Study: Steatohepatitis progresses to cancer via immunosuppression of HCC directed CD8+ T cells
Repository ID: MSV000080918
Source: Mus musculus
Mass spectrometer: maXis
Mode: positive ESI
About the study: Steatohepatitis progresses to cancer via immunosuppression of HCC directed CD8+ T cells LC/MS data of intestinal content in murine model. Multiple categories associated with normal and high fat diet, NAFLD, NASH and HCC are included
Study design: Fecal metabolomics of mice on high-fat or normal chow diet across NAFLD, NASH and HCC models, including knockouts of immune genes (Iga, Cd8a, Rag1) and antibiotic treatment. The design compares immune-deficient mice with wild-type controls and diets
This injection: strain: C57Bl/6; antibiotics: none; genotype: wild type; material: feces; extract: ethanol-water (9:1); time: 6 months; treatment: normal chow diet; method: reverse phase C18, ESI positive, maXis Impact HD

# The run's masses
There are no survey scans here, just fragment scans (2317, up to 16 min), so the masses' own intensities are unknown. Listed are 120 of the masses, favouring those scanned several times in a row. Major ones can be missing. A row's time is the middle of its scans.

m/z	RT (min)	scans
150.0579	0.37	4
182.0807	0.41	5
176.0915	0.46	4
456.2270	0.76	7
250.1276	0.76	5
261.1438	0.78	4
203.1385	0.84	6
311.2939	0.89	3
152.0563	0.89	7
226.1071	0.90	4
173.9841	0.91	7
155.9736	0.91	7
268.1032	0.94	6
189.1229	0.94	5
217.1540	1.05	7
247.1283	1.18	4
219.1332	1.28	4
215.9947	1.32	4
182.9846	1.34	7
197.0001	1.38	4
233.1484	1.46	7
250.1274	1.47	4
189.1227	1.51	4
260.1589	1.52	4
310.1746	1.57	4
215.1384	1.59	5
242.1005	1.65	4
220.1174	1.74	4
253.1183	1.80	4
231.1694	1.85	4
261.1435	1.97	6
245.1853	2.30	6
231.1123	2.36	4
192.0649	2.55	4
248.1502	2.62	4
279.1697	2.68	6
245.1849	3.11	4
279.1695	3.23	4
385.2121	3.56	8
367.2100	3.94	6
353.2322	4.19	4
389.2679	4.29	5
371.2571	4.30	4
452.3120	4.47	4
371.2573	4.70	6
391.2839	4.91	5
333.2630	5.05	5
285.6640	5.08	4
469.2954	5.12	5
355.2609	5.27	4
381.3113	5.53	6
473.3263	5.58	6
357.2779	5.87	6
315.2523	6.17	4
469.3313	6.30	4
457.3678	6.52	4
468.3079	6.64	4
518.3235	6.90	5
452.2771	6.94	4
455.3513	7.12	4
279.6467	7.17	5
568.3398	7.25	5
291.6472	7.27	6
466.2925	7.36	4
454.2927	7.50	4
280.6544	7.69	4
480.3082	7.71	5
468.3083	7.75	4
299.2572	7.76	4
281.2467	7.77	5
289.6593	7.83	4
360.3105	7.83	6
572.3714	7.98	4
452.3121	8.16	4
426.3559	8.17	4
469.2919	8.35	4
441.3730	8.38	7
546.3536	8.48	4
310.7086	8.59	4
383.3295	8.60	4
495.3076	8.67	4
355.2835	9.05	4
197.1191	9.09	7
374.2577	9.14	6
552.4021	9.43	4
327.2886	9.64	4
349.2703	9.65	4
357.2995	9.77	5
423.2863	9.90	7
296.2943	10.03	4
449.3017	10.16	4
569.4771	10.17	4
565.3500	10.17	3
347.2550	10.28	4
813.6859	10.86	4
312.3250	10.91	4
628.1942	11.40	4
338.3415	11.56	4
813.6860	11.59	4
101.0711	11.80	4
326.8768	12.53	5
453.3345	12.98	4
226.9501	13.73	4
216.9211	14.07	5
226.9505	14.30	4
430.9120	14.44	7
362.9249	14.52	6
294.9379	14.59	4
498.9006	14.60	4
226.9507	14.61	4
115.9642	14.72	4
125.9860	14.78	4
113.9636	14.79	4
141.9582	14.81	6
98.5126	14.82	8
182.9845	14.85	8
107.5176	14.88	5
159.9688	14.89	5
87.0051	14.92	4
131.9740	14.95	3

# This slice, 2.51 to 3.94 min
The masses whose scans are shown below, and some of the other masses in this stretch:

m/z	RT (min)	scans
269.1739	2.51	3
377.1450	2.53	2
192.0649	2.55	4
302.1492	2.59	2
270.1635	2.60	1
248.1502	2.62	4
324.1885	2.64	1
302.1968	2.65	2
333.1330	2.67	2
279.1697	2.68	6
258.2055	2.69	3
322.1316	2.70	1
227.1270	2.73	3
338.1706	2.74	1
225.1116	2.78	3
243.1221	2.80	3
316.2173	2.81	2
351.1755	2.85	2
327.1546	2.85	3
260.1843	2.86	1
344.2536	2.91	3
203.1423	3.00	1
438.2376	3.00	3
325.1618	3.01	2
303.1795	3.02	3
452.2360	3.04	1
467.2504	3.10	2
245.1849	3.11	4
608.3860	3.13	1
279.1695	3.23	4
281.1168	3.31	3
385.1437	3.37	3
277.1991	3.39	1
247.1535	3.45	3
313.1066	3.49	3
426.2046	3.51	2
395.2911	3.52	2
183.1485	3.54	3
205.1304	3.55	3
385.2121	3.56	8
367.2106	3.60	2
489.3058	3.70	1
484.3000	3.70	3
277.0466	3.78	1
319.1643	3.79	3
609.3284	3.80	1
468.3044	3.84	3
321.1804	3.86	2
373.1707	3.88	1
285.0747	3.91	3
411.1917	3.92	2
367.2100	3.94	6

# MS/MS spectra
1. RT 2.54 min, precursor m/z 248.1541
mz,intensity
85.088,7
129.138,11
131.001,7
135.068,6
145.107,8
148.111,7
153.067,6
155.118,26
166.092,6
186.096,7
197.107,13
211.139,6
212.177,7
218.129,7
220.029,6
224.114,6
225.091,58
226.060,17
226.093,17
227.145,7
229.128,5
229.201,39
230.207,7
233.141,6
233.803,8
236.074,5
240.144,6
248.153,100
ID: Losses from the precursor: HCl to 212.177. By mass alone: 155.118 C8H15N2O+, 129.138 C7H17N2+.

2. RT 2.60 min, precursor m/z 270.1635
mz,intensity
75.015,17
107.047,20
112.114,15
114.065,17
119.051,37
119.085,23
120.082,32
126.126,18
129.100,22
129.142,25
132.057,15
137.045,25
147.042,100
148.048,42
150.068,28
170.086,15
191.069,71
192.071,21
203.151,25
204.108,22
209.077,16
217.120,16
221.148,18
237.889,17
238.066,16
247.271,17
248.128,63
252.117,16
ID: By mass alone: 119.085 C9H11+, 114.065 C4H8N3O+.

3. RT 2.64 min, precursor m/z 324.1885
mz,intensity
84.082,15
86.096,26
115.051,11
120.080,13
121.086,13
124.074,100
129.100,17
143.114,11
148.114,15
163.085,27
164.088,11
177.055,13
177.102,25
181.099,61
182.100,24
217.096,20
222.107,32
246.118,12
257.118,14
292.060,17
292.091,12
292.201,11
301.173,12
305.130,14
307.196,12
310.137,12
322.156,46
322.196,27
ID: Tentative composition C14H27N3NaO4+. Another ion of the same compound would help confirm this.

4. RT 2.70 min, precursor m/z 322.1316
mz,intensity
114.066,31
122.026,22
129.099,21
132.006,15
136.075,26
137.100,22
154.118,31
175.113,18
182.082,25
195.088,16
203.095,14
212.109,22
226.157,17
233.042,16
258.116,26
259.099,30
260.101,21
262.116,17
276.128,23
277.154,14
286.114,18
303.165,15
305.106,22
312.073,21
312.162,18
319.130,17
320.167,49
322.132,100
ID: Losses from the precursor: NH3 to 305.106, CH2O2 + H2O to 258.116.

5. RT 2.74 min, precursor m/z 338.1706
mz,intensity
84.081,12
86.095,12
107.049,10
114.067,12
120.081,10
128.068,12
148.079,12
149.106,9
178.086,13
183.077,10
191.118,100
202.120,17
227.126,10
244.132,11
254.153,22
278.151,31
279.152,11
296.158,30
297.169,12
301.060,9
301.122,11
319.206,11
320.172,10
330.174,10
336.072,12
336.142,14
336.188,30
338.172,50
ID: Tentative composition C16H24N3O5+. The call may need more than this one scan. Estimated probability 0.55.
Peak assignments:
  338.172 = precursor
  297.169 = C14H23N3O4+•
  296.158 = C14H22N3O4+ loss of C2H2O
  244.132 = C15H18NO2+ loss of CH6N2O3
  191.118 = C11H15N2O+
  183.077 = C8H11N2O3+
  178.086 = C10H12NO2+
  149.106 = C9H13N2+
  120.081 = C8H10N+
  107.049 = C7H7O+
  84.081 = C5H10N+

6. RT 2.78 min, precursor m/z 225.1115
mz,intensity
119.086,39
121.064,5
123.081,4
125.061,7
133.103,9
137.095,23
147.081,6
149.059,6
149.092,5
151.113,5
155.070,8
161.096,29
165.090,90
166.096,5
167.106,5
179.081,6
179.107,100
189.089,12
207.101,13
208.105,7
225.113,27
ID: Composition C12H17O4+; not identified further. Estimated probability 1.00.
Peak assignments:
  225.113 = precursor
  207.101 = C12H15O3+ loss of H2O
  179.107 = C11H15O2+ loss of CH2O2
  167.106 = C10H15O2+ loss of C2H2O2
  165.090 = C10H13O2+ loss of C2H4O2
  161.096 = C11H13O+ loss of CH2O2 + H2O
  155.070 = C8H11O3+ loss of C4H6O
  149.059 = C9H9O2+ loss of C3H8O2
  147.081 = C10H11O+ loss of C2H6O3
  137.095 = C9H13O+ loss of C3H4O3
  123.081 = C8H11O+
  121.064 = C8H9O+

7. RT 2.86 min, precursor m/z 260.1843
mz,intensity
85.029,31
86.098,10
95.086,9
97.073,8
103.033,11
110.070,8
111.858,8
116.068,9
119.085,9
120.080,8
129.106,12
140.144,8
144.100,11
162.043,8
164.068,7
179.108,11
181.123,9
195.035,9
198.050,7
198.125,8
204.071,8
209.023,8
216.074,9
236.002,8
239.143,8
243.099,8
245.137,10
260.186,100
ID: Tentative composition C13H26NO4+. The call may need more than this one scan.

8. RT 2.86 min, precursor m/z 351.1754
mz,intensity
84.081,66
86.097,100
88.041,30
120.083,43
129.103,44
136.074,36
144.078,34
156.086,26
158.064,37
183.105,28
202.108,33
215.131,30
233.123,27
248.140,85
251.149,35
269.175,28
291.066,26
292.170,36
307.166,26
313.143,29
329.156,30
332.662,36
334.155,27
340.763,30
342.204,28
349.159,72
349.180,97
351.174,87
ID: Tentative composition C14H27N2O8+. The call may need more than this one scan.

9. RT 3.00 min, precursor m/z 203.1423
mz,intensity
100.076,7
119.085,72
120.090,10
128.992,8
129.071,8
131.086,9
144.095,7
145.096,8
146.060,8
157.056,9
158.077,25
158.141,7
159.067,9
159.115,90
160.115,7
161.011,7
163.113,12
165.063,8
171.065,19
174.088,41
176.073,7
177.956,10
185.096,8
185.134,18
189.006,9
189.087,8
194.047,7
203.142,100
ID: Tentative composition C14H19O+. A better scan would help confirm this.

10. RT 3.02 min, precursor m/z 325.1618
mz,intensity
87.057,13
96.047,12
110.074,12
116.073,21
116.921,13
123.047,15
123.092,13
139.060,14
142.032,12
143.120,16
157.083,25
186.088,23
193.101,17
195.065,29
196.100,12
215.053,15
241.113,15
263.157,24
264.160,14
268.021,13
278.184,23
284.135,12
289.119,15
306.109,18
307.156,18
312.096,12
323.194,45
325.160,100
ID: Tentative composition C15H26NaO6+. Another ion of the same compound would help confirm this. Some main peaks are unassigned, so the spectrum may be mixed.

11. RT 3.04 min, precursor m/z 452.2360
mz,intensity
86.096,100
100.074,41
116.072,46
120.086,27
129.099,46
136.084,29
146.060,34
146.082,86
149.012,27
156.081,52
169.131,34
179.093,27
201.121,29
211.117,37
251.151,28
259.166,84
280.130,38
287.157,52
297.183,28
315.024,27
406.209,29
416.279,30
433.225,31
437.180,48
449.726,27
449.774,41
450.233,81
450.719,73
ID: By mass alone: 156.081 C11H10N+, 146.082 C6H12NO3+, 86.096 C5H12N+. Commonly read as 86.096 (leucine or isoleucine immonium), though other structures fit.

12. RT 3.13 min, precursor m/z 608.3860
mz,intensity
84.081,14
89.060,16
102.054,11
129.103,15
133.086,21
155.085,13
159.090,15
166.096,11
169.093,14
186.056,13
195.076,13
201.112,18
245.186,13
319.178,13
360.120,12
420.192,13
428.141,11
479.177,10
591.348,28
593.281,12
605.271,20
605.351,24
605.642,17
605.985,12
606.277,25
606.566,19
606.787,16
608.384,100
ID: Tentative composition C26H58NO14+. A better scan would help confirm this.

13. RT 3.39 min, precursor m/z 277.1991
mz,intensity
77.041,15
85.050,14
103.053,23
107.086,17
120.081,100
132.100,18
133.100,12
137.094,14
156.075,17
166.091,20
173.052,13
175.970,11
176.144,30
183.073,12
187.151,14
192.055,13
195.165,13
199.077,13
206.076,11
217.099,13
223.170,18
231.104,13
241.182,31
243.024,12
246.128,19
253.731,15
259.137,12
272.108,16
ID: By mass alone: 107.086 C8H11+, 103.053 C8H7+.

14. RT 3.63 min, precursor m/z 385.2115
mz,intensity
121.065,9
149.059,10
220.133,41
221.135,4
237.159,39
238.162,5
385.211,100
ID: Composition C22H29N2O4+; not identified further. Estimated probability 0.99.
Peak assignments:
  237.159 = C13H21N2O2+
  220.133 = C13H18NO2+
  149.059 = C9H9O2+
  121.065 = C8H9O+

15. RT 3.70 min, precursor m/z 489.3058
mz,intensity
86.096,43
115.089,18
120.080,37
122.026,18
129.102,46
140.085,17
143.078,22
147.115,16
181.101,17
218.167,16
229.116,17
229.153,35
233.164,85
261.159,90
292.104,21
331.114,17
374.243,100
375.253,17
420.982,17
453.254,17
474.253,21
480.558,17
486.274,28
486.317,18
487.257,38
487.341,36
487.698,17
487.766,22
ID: Composition C26H41N4O5+; not identified further. Estimated probability 0.90.
Peak assignments:
  374.243 = C21H32N3O3+
  331.114 = C16H17N3O5+•
  292.104 = C14H16N2O5+•
  261.159 = C15H21N2O2+
  233.164 = C14H21N2O+
  218.167 = C15H22O+•
  181.101 = C14H13+
  129.102 = C6H13N2O+
  120.080 = C8H10N+
  86.096 = C5H12N+

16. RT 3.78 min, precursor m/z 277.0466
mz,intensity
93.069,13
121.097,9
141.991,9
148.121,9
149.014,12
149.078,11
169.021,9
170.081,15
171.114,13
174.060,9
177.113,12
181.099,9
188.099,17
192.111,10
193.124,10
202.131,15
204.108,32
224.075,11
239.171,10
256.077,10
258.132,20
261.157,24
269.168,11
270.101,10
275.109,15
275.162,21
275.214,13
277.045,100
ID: Tentative composition C15H10NaO4+. Another ion of the same compound would help confirm this. Some main peaks are unassigned, so the spectrum may be mixed.

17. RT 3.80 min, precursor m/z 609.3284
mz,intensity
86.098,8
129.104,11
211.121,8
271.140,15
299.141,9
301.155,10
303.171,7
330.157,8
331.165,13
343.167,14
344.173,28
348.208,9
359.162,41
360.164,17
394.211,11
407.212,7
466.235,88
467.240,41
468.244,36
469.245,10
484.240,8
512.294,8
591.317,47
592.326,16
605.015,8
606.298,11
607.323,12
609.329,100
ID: Likely formula C33H44N4O7 ([M+H]+, ion C33H45N4O7+). Estimated probability 0.92. Class: Tetrapyrroles and derivatives.
Peak assignments:
  592.326 = C33H44N4O6+•
  591.317 = C33H43N4O6+ loss of H2O
  484.240 = C26H34N3O6+
  394.211 = C23H28N3O3+
  344.173 = C19H24N2O4+•
  331.165 = C18H23N2O4+
  303.171 = C17H23N2O3+
  301.155 = C17H21N2O3+
  271.140 = C11H19N4O4+
  211.121 = C14H15N2+

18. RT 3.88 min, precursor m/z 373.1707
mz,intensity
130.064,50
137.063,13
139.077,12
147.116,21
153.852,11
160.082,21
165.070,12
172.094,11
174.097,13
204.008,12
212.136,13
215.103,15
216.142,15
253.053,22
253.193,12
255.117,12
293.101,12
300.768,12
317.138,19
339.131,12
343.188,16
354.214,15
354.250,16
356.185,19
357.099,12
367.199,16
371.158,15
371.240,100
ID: Tentative composition C18H26N2NaO5+. Another ion of the same compound would help confirm this.

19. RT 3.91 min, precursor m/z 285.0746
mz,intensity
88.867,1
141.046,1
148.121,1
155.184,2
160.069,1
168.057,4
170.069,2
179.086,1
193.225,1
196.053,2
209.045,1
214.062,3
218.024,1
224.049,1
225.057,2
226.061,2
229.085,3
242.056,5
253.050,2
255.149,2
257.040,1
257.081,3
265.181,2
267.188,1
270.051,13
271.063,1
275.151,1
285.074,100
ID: Composition C16H13O5+; not identified further. Estimated probability 0.99.
Peak assignments:
  285.074 = precursor
  270.051 = C15H10O5+•
  257.081 = C15H13O4+ loss of CO
  253.050 = C15H9O4+ loss of CH4O
  242.056 = C14H10O4+•
  229.085 = C14H13O3+ loss of C2O2
  226.061 = C14H10O3+•
  214.062 = C13H10O3+•
  209.045 = C10H9O5+ loss of C6H4
  196.053 = C13H8O2+•
  179.086 = C14H11+
  168.057 = C12H8O+•

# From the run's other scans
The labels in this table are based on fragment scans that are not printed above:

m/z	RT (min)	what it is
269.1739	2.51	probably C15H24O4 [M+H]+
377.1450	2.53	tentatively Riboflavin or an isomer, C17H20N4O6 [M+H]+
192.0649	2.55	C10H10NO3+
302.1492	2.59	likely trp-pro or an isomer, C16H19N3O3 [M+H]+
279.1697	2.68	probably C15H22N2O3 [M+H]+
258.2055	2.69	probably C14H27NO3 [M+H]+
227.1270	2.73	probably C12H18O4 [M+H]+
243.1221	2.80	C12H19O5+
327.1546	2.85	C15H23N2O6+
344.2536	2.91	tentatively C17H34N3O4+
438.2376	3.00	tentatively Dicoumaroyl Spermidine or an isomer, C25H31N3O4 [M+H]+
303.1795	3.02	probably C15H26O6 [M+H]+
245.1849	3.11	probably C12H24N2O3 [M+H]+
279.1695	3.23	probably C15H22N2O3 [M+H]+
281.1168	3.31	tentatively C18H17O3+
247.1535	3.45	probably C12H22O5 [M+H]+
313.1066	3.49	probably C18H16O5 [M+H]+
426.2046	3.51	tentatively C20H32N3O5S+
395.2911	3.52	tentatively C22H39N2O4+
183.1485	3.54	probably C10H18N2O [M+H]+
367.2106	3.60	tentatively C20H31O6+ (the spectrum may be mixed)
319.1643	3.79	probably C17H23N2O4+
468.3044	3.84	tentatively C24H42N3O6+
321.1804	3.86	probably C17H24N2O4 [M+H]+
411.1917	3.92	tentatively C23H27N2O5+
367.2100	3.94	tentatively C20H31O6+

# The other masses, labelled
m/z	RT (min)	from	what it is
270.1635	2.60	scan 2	unknown
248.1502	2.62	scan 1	unknown
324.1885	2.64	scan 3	tentatively C14H27N3NaO4+
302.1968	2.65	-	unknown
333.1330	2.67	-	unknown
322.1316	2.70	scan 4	unknown
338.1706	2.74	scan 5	tentatively C16H24N3O5+
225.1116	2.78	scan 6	C12H17O4+
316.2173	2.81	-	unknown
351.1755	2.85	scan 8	tentatively C14H27N2O8+
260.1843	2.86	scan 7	tentatively C13H26NO4+
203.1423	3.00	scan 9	tentatively C14H19O+
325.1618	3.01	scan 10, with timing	probably [M+Na]+ of the molecule that gives 303.1795 (C15H26O6)
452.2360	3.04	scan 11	unknown
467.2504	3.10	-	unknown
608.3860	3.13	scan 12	tentatively C26H58NO14+
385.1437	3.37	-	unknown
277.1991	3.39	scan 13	unknown
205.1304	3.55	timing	probably [M+Na]+ of the molecule that gives 183.1485 (C10H18N2O)
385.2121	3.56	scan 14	C22H29N2O4+
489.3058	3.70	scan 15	C26H41N4O5+
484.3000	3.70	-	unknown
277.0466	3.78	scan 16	tentatively C15H10NaO4+ (the spectrum may be mixed)
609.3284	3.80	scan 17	probably C33H44N4O7 [M+H]+
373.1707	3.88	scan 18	tentatively C18H26N2NaO5+
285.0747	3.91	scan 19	C16H13O5+

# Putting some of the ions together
- At 3.02 min, 2 masses probably come from one molecule, C15H26O6: 303.1795 [M+H]+ and 325.1618 [M+Na]+.
- At 3.54 min, 2 masses probably come from one molecule, C10H18N2O: 183.1485 [M+H]+ and 205.1304 [M+Na]+.